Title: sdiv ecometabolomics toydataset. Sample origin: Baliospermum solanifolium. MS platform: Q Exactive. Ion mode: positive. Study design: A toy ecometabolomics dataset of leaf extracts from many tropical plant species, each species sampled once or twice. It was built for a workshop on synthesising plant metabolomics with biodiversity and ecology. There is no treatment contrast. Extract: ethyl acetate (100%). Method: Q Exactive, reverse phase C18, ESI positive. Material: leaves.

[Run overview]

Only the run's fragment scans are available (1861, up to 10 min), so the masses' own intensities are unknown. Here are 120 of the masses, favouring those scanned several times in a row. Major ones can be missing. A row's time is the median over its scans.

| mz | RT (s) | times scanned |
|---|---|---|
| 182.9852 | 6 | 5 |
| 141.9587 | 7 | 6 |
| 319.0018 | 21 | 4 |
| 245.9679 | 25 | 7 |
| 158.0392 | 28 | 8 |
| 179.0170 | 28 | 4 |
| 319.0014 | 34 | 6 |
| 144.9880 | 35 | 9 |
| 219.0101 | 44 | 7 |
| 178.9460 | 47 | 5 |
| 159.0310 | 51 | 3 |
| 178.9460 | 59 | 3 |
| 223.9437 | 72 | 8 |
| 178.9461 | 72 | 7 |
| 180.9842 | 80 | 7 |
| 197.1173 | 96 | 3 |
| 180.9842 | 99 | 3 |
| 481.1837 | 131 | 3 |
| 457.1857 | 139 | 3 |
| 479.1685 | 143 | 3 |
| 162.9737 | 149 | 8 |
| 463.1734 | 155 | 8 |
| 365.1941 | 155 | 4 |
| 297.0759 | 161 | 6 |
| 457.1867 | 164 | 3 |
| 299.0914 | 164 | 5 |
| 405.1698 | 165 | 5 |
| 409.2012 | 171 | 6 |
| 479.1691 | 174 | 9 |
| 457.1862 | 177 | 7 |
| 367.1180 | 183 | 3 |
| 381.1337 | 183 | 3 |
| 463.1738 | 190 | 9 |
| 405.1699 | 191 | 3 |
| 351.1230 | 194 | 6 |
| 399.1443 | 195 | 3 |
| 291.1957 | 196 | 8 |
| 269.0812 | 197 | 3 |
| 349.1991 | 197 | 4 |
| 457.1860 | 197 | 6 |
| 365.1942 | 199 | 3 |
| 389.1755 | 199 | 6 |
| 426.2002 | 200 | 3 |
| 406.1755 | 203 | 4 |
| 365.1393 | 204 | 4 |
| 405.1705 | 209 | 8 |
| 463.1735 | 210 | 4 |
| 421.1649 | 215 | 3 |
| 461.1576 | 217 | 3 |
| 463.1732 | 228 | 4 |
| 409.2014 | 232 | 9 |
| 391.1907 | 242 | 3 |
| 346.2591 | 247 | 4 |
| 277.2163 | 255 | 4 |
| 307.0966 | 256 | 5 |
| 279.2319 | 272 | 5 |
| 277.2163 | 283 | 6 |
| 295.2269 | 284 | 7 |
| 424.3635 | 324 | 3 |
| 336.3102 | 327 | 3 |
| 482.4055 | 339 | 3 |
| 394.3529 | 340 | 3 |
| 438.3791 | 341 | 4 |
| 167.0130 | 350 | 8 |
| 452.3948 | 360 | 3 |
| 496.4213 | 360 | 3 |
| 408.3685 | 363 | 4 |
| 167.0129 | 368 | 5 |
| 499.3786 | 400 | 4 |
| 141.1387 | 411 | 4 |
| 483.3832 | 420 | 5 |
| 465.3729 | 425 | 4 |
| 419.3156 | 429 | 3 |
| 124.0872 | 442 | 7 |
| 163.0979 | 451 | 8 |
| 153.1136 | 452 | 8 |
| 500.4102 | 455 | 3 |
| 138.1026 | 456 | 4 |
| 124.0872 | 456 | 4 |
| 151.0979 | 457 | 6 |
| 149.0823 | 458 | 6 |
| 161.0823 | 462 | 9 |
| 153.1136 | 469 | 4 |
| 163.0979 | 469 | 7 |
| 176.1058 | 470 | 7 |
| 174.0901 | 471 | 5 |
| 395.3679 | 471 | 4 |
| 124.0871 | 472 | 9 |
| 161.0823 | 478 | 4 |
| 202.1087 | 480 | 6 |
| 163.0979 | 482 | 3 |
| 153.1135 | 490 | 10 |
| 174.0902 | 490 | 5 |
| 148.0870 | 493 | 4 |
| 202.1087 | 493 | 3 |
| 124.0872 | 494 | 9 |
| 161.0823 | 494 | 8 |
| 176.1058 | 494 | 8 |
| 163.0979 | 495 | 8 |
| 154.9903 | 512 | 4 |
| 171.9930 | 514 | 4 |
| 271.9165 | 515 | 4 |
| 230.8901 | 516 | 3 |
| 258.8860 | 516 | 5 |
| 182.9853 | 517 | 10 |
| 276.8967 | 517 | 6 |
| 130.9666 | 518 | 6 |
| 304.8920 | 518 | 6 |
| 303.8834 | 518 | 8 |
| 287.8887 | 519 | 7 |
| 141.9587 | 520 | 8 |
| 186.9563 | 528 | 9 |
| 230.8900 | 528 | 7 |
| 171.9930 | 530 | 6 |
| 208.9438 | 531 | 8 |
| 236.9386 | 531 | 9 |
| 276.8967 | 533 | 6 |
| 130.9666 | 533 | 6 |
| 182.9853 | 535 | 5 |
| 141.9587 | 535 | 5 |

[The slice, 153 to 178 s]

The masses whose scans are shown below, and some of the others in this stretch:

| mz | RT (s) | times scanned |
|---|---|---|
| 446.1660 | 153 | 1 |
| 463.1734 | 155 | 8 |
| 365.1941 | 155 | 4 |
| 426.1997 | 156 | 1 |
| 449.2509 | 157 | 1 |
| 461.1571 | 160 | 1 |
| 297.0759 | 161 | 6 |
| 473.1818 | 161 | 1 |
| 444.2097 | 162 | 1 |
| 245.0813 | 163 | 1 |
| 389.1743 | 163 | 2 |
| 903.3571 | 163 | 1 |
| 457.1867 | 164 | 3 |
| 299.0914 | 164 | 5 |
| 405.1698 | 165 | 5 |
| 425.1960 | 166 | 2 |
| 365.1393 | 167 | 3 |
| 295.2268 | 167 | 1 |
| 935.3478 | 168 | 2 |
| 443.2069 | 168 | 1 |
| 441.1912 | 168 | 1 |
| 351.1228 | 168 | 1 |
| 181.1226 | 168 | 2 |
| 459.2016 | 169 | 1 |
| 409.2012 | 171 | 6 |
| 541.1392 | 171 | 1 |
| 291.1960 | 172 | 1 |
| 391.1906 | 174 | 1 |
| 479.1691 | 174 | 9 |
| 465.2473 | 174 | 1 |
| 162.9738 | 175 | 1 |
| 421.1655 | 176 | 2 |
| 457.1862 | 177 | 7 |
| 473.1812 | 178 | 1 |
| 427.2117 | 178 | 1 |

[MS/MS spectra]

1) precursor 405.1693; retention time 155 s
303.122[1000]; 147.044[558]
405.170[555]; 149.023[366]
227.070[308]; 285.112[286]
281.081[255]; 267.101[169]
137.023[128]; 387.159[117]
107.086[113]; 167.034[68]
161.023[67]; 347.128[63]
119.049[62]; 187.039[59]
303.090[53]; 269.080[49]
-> Ion formula C25H25O5+; adduct and structure open. (p = 0.92).
Annotated peaks: 107.086: C8H11+ | 119.049: C8H7O+ | 137.023: C7H5O3+ | 147.044: C9H7O2+ | 149.023: C8H5O3+ | 161.023: C9H5O3+ | 167.034: C8H7O4+ | 187.039: C11H7O3+ | 227.070: C14H11O3+ | 281.081: C17H13O4+ | 347.128: C22H19O4+ (C3H6O lost) | 405.170: precursor

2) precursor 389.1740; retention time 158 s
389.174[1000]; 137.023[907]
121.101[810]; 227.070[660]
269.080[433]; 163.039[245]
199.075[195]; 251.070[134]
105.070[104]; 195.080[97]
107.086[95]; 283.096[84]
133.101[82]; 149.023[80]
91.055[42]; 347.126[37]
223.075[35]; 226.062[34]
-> Best ion formula, uncertain: C25H25O4+. (p = 0.53).
Annotated peaks: 91.055: C7H7+ | 105.070: C8H9+ | 107.086: C8H11+ | 121.101: C9H13+ | 133.101: C10H13+ | 137.023: C7H5O3+ | 149.023: C8H5O3+ | 163.039: C9H7O3+ | 195.080: C14H11O+ | 199.075: C13H11O2+ | 389.174: precursor

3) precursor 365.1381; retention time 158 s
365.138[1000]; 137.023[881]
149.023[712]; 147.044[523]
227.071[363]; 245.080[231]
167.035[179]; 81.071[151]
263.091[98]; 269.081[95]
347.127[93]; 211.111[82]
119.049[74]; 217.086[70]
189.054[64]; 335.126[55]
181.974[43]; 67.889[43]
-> Best ion formula, uncertain: C22H21O5+. (p = 0.74).
Annotated peaks: 81.071: C6H9+ | 119.049: C8H7O+ | 137.023: C7H5O3+ | 147.044: C9H7O2+ | 149.023: C8H5O3+ | 167.035: C8H7O4+ | 189.054: C11H9O3+ | 217.086: C13H13O3+ | 227.071: C14H11O3+ | 263.091: C14H15O5+ | 365.138: precursor

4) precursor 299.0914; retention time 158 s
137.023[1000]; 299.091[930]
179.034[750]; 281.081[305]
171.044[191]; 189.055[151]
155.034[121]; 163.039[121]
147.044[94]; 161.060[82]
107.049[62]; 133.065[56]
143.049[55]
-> C17H15O5+; most likely C17H14O5 as [M+H]+. No structure assigned. (p = 0.74).
Annotated peaks: 107.049: C7H7O+ | 133.065: C9H9O+ | 137.023: C7H5O3+ | 143.049: C10H7O+ | 147.044: C9H7O2+ | 155.034: C7H7O4+ | 161.060: C10H9O2+ | 163.039: C9H7O3+ | 171.044: C11H7O2+ | 179.034: C9H7O4+ | 189.055: C11H9O3+ | 281.081: C17H13O4+ (H2O lost) | 299.091: precursor

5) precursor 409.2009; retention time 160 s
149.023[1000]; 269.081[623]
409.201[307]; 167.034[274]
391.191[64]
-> C25H29O5+; most likely C25H28O5 as [M+H]+. No structure assigned. (p = 0.95).
Annotated peaks: 149.023: C8H5O3+ | 167.034: C8H7O4+ | 269.081: C16H13O4+ | 391.191: C25H27O4+ (H2O lost) | 409.201: precursor

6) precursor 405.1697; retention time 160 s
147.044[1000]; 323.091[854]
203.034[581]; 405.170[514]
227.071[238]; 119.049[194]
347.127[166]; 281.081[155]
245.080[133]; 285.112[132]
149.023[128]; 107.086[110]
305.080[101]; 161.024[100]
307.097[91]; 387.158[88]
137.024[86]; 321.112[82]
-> C25H25O5+; most likely C25H24O5 as [M+H]+. No structure assigned. (p = 0.82).
Annotated peaks: 107.086: C8H11+ | 119.049: C8H7O+ | 137.024: C7H5O3+ | 147.044: C9H7O2+ | 149.023: C8H5O3+ | 161.024: C9H5O3+ | 203.034: C11H7O4+ | 227.071: C14H11O3+ | 281.081: C17H13O4+ | 307.097: C19H15O4+ (C6H10O lost) | 321.112: C20H17O4+ (C5H8O lost) | 323.091: C19H15O5+ (C6H10 lost) | 405.170: precursor

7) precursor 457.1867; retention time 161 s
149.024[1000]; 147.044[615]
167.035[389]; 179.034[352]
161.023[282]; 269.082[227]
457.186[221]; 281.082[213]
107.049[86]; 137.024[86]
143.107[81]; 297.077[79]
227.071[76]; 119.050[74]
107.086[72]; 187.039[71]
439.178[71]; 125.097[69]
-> C25H29O8+; most likely C25H28O8 as [M+H]+. No structure assigned. (p = 0.86).
Annotated peaks: 107.049: C7H7O+ | 107.086: C8H11+ | 119.050: C8H7O+ | 125.097: C8H13O+ | 137.024: C7H5O3+ | 143.107: C8H15O2+ | 147.044: C9H7O2+ | 149.024: C8H5O3+ | 161.023: C9H5O3+ | 167.035: C8H7O4+ | 179.034: C9H7O4+ | 187.039: C11H7O3+ | 227.071: C14H11O3+ | 269.082: C16H13O4+ | 281.082: C17H13O4+ | 297.077: C17H13O5+ | 439.178: C25H27O7+ (H2O lost) | 457.186: precursor

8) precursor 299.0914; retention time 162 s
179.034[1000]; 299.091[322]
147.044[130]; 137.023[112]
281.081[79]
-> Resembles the [M+H]+ spectrum of Liquiritigenin (O=C1CC(c2ccc(O)cc2)Oc2cc(O)ccc21, m/z 257.0808); the precursor differs by +C2H2O. (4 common, 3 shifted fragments) Likely C17H14O5, observed as [M+H]+. The link is tentative.
Annotated peaks: 137.023: C7H5O3+ | 147.044: C9H7O2+ | 179.034: C9H7O4+ | 299.091: precursor

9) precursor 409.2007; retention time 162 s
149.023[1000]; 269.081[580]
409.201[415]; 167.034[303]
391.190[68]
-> C25H29O5+; most likely C25H28O5 as [M+H]+. No structure assigned. (p = 0.95).
Annotated peaks: 149.023: C8H5O3+ | 167.034: C8H7O4+ | 269.081: C16H13O4+ | 391.190: C25H27O4+ (H2O lost) | 409.201: precursor

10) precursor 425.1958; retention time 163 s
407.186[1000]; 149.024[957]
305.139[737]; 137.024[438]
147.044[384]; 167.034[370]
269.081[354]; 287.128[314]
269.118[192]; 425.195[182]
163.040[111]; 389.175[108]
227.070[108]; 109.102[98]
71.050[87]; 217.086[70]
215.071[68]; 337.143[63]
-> Ion formula C25H29O6+; adduct and structure open. (p = 1.00).
Annotated peaks: 71.050: C4H7O+ | 109.102: C8H13+ | 137.024: C7H5O3+ | 147.044: C9H7O2+ | 149.024: C8H5O3+ | 163.040: C9H7O3+ | 167.034: C8H7O4+ | 215.071: C13H11O3+ | 217.086: C13H13O3+ | 269.081: C16H13O4+ | 269.118: C17H17O3+ | 287.128: C17H19O4+ | 305.139: C17H21O5+ | 389.175: C25H25O4+ (2 H2O lost) | 407.186: C25H27O5+ (H2O lost) | 425.195: precursor

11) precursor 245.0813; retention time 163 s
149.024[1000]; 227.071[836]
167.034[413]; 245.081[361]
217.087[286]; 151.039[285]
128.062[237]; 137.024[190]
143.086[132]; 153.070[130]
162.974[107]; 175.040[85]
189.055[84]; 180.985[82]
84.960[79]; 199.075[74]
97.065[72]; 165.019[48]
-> Ion formula C14H13O4+; adduct and structure open. (p = 0.99).
Annotated peaks: 97.065: C6H9O+ | 128.062: C10H8+• | 137.024: C7H5O3+ | 143.086: C11H11+ | 149.024: C8H5O3+ (C6H8O lost) | 151.039: C8H7O3+ (C6H6O lost) | 153.070: C12H9+ (C2H4O4 lost) | 165.019: C8H5O4+ (C6H8 lost) | 167.034: C8H7O4+ (C6H6 lost) | 175.040: C10H7O3+ (C4H6O lost) | 189.055: C11H9O3+ (C3H4O lost) | 199.075: C13H11O2+ (CH2O2 lost) | 217.087: C13H13O3+ (CO lost) | 227.071: C14H11O3+ (H2O lost) | 245.081: precursor

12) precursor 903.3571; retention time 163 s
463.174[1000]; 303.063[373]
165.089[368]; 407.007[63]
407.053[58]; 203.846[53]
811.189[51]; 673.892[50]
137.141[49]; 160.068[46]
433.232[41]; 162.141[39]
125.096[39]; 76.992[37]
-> Best ion formula, uncertain: C50H56NaO14+. (p = 0.55).
Annotated peaks: 165.089: C8H14NaO2+ | 303.063: C17H12NaO4+ | 407.053: C23H12NaO6+ | 463.174: C25H28NaO7+

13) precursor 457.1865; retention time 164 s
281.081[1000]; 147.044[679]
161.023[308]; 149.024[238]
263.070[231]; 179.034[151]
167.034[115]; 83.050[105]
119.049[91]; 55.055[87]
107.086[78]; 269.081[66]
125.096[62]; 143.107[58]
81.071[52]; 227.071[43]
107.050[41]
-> C25H29O8+; most likely C25H28O8 as [M+H]+. No structure assigned. (p = 0.92).
Annotated peaks: 55.055: C4H7+ | 81.071: C6H9+ | 83.050: C5H7O+ | 107.050: C7H7O+ | 107.086: C8H11+ | 119.049: C8H7O+ | 125.096: C8H13O+ | 143.107: C8H15O2+ | 147.044: C9H7O2+ | 149.024: C8H5O3+ | 161.023: C9H5O3+ | 167.034: C8H7O4+ | 179.034: C9H7O4+ | 227.071: C14H11O3+ | 269.081: C16H13O4+ | 281.081: C17H13O4+

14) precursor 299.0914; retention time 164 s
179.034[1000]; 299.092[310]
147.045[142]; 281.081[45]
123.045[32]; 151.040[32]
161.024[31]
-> Ion formula C17H15O5+; adduct and structure open. (p = 1.00).
Annotated peaks: 147.045: C9H7O2+ | 179.034: C9H7O4+ | 281.081: C17H13O4+ (H2O lost) | 299.092: precursor

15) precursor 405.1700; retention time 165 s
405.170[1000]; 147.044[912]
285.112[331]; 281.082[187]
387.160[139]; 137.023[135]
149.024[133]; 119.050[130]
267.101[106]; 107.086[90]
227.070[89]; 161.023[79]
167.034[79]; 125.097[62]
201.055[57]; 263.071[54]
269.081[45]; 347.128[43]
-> Ion formula C25H25O5+; adduct and structure open. (p = 0.92).
Annotated peaks: 107.086: C8H11+ | 119.050: C8H7O+ | 125.097: C8H13O+ | 137.023: C7H5O3+ | 147.044: C9H7O2+ | 149.024: C8H5O3+ | 161.023: C9H5O3+ | 167.034: C8H7O4+ | 201.055: C12H9O3+ | 263.071: C17H11O3+ | 269.081: C16H13O4+ | 281.082: C17H13O4+ | 285.112: C17H17O4+ | 347.128: C22H19O4+ (C3H6O lost) | 387.160: C25H23O4+ (H2O lost) | 405.170: precursor

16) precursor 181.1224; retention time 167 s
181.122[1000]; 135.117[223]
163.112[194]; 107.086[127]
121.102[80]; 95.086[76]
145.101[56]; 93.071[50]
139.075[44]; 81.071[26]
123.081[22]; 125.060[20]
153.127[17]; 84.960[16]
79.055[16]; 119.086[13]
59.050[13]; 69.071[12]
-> Putatively Dihydroactinidiolide (C11H16O2, [M+H]+): O1C(=O)C=C2C(C)(C)CCCC12C. Belongs to Organoheterocyclic compounds / Benzofurans.
Annotated peaks: 59.050: C3H7O+ | 69.071: C5H9+ | 79.055: C6H7+ | 81.071: C6H9+ | 93.071: C7H9+ (C4H8O2 lost) | 95.086: C7H11+ (C4H6O2 lost) | 107.086: C8H11+ (C3H6O2 lost) | 119.086: C9H11+ (C2H6O2 lost) | 121.102: C9H13+ (C2H4O2 lost) | 123.081: C8H11O+ (C3H6O lost) | 125.060: C7H9O2+ (C4H8 lost) | 135.117: C10H15+ (CH2O2 lost) | 139.075: C8H11O2+ (C3H6 lost) | 145.101: C11H13+ (2 H2O lost) | 153.127: C10H17O+ (CO lost) | 163.112: C11H15O+ (H2O lost) | 181.122: precursor

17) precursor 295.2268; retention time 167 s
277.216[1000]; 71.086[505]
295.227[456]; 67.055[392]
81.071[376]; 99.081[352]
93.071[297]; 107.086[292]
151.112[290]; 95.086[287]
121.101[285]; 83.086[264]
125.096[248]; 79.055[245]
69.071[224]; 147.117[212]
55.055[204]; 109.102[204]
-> Ion formula C18H31O3+; adduct and structure open. (p = 1.00).
Annotated peaks: 55.055: C4H7+ | 67.055: C5H7+ | 69.071: C5H9+ | 71.086: C5H11+ | 79.055: C6H7+ | 81.071: C6H9+ | 83.086: C6H11+ | 93.071: C7H9+ | 95.086: C7H11+ | 99.081: C6H11O+ | 107.086: C8H11+ | 109.102: C8H13+ | 121.101: C9H13+ | 125.096: C8H13O+ | 147.117: C11H15+ | 151.112: C10H15O+ | 277.216: C18H29O2+ (H2O lost) | 295.227: precursor

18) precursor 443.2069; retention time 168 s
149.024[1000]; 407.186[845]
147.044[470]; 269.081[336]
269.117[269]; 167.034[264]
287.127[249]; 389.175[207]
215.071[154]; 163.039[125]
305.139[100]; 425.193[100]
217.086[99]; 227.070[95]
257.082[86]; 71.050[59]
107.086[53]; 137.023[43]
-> Ion formula C25H31O7+; adduct and structure open. (p = 1.00).
Annotated peaks: 71.050: C4H7O+ | 107.086: C8H11+ | 137.023: C7H5O3+ | 147.044: C9H7O2+ | 149.024: C8H5O3+ | 163.039: C9H7O3+ | 167.034: C8H7O4+ | 215.071: C13H11O3+ | 217.086: C13H13O3+ | 227.070: C14H11O3+ | 257.082: C15H13O4+ | 269.081: C16H13O4+ | 269.117: C17H17O3+ | 305.139: C17H21O5+ | 389.175: C25H25O4+ (3 H2O lost) | 407.186: C25H27O5+ (2 H2O lost)

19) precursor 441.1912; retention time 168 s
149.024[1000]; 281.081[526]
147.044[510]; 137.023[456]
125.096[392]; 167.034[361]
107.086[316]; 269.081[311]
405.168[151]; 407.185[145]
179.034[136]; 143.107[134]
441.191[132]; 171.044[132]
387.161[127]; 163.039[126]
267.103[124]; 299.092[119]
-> C25H29O7+; most likely C25H28O7 as [M+H]+. No structure assigned. (p = 0.78).
Annotated peaks: 107.086: C8H11+ | 125.096: C8H13O+ | 137.023: C7H5O3+ | 143.107: C8H15O2+ | 147.044: C9H7O2+ | 149.024: C8H5O3+ | 163.039: C9H7O3+ | 167.034: C8H7O4+ | 171.044: C11H7O2+ | 179.034: C9H7O4+ | 267.103: C17H15O3+ | 269.081: C16H13O4+ | 281.081: C17H13O4+ | 299.092: C17H15O5+ | 387.161: C25H23O4+ (3 H2O lost) | 441.191: precursor

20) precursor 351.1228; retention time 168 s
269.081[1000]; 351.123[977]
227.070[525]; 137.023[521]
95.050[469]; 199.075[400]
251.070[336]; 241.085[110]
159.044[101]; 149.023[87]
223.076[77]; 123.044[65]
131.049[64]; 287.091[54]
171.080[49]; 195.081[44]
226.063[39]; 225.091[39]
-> C21H19O5+; most likely C21H18O5 as [M+H]+. No structure assigned. (p = 0.85).
Annotated peaks: 95.050: C6H7O+ | 123.044: C7H7O2+ | 131.049: C9H7O+ | 137.023: C7H5O3+ | 149.023: C8H5O3+ | 159.044: C10H7O2+ | 171.080: C12H11O+ | 195.081: C14H11O+ | 199.075: C13H11O2+ | 223.076: C15H11O2+ | 227.070: C14H11O3+ | 251.070: C16H11O3+ | 269.081: C16H13O4+ (C5H6O lost) | 351.123: precursor

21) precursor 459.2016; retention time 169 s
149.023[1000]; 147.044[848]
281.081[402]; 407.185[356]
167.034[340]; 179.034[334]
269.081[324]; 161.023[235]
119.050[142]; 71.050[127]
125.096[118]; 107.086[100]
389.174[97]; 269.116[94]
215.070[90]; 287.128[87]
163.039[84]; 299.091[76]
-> C25H31O8+; most likely C25H30O8 as [M+H]+. No structure assigned. (p = 0.94).
Annotated peaks: 71.050: C4H7O+ | 107.086: C8H11+ | 119.050: C8H7O+ | 125.096: C8H13O+ | 147.044: C9H7O2+ | 149.023: C8H5O3+ | 161.023: C9H5O3+ | 163.039: C9H7O3+ | 167.034: C8H7O4+ | 179.034: C9H7O4+ | 215.070: C13H11O3+ | 269.081: C16H13O4+ | 281.081: C17H13O4+ | 299.091: C17H15O5+

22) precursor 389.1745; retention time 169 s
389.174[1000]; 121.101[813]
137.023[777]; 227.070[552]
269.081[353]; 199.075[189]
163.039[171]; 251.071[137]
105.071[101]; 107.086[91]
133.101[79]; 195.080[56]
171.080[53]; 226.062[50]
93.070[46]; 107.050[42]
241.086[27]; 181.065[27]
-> Best ion formula, uncertain: C25H25O4+. (p = 0.53).
Annotated peaks: 93.070: C7H9+ | 105.071: C8H9+ | 107.050: C7H7O+ | 107.086: C8H11+ | 121.101: C9H13+ | 133.101: C10H13+ | 137.023: C7H5O3+ | 163.039: C9H7O3+ | 171.080: C12H11O+ | 195.080: C14H11O+ | 199.075: C13H11O2+ | 227.070: C14H11O3+ | 251.071: C16H11O3+ | 269.081: C16H13O4+ | 389.174: precursor

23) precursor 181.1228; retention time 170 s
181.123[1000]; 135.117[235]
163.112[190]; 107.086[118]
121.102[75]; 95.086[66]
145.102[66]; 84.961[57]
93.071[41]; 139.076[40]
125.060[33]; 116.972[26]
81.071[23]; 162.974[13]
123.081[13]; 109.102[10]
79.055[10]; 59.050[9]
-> Likely Dihydroactinidiolide, CC1(C)CCCC2(C)OC(=O)C=C12 (C11H16O2, [M+H]+). (p = 0.83). Class: Benzofurans.
Candidates for C11H16O2 [M+H]+, with the chance of each: Dihydroactinidiolide, CC1(C)CCCC2(C)OC(=O)C=C12 0.83 | something else 0.17
Annotated peaks: 79.055: C6H7+ | 81.071: C6H9+ | 93.071: C7H9+ (C4H8O2 lost) | 95.086: C7H11+ (C4H6O2 lost) | 107.086: C8H11+ (C3H6O2 lost) | 109.102: C8H13+ (C3H4O2 lost) | 121.102: C9H13+ (C2H4O2 lost) | 123.081: C8H11O+ (C3H6O lost) | 125.060: C7H9O2+ (C4H8 lost) | 135.117: C10H15+ (CH2O2 lost) | 139.076: C8H11O2+ (C3H6 lost) | 145.102: C11H13+ (2 H2O lost) | 163.112: C11H15O+ (H2O lost) | 181.123: precursor

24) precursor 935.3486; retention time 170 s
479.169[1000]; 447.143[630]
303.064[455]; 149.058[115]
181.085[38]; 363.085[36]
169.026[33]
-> Elutes with scan 7, and the two masses fit one molecule, C25H28O8, as [M+H]+ there and [2M+Na]+ here. That would make the ion C50H56NaO16+.
Annotated peaks: 149.058: C7H10NaO2+ | 303.064: C17H12NaO4+ | 447.143: C24H24NaO7+ | 479.169: C25H28NaO8+

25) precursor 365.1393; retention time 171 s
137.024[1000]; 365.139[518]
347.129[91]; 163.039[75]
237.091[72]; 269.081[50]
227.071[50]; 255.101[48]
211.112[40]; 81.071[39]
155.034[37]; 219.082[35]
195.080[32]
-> Best ion formula, uncertain: C22H21O5+. (p = 0.74).
Annotated peaks: 137.024: C7H5O3+ | 163.039: C9H7O3+ | 211.112: C15H15O+ | 227.071: C14H11O3+ | 237.091: C16H13O2+ | 269.081: C16H13O4+ (C6H8O lost) | 347.129: C22H19O4+ (H2O lost) | 365.139: precursor

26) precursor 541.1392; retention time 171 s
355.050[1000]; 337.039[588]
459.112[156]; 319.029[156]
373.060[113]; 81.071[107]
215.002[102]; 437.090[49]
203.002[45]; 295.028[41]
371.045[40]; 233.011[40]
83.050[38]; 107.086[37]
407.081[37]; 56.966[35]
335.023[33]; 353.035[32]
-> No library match. Tentative formulas, best first: C24H29O12S+ 0.22. By mass alone: 81.071 C6H9+.

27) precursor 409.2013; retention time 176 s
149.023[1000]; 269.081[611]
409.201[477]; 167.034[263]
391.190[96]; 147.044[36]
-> C25H29O5+; most likely C25H28O5 as [M+H]+. No structure assigned. (p = 0.95).
Annotated peaks: 149.023: C8H5O3+ | 167.034: C8H7O4+ | 409.201: precursor

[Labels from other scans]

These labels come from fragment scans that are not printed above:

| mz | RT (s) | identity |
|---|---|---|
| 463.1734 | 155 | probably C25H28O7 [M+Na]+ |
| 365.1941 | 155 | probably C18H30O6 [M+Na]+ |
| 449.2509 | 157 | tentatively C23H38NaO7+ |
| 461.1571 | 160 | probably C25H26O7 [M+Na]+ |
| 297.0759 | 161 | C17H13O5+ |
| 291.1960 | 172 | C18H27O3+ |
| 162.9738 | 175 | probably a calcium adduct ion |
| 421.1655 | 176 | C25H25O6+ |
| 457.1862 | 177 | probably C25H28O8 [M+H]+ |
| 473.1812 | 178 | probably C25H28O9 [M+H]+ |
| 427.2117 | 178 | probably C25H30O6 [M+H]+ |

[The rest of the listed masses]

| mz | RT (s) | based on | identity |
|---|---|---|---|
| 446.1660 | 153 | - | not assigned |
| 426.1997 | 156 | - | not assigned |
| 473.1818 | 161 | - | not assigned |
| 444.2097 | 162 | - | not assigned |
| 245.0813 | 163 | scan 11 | C14H13O4+ |
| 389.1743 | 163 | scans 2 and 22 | tentatively C25H25O4+ |
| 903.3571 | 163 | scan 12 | tentatively C50H56NaO14+ |
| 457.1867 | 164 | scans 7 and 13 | probably C25H28O8 [M+H]+ |
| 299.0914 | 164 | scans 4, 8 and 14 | probably C17H14O5 [M+H]+ |
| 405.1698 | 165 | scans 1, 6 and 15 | probably C25H24O5 [M+H]+ |
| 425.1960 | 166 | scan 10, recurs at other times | C25H29O6+ (perhaps background, or a peak's tail) |
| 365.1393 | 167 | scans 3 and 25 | tentatively C22H21O5+ |
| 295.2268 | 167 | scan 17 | C18H31O3+ |
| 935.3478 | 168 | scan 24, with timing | probably [2M+Na]+ of the molecule that gives 457.1867 (C25H28O8) |
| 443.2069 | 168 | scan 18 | C25H31O7+ |
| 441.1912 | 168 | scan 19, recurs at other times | probably C25H28O7 [M+H]+ (perhaps background, or a peak's tail) |
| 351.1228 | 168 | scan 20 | probably C21H18O5 [M+H]+ |
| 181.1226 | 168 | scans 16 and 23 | putatively Dihydroactinidiolide, C11H16O2 [M+H]+ |
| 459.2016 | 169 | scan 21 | probably C25H30O8 [M+H]+ |
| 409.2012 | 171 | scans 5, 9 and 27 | probably C25H28O5 [M+H]+ |
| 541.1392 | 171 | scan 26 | not assigned |
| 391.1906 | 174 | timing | probably [M+H-H2O]+ of the molecule that gives 409.2012 (C25H28O5) |
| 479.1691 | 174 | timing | probably [M+Na]+ of the molecule that gives 457.1862 (C25H28O8) |
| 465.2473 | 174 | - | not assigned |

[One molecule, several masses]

- At 164 s, 2 masses probably come from one molecule, C25H28O8: 457.1867 [M+H]+ and 935.3478 [2M+Na]+.
- At 171 s, 2 masses probably come from one molecule, C25H28O5: 409.2012 [M+H]+ and 391.1906 [M+H-H2O]+.
- At 177 s, 2 masses probably come from one molecule, C25H28O8: 457.1862 [M+H]+ and 479.1691 [M+Na]+.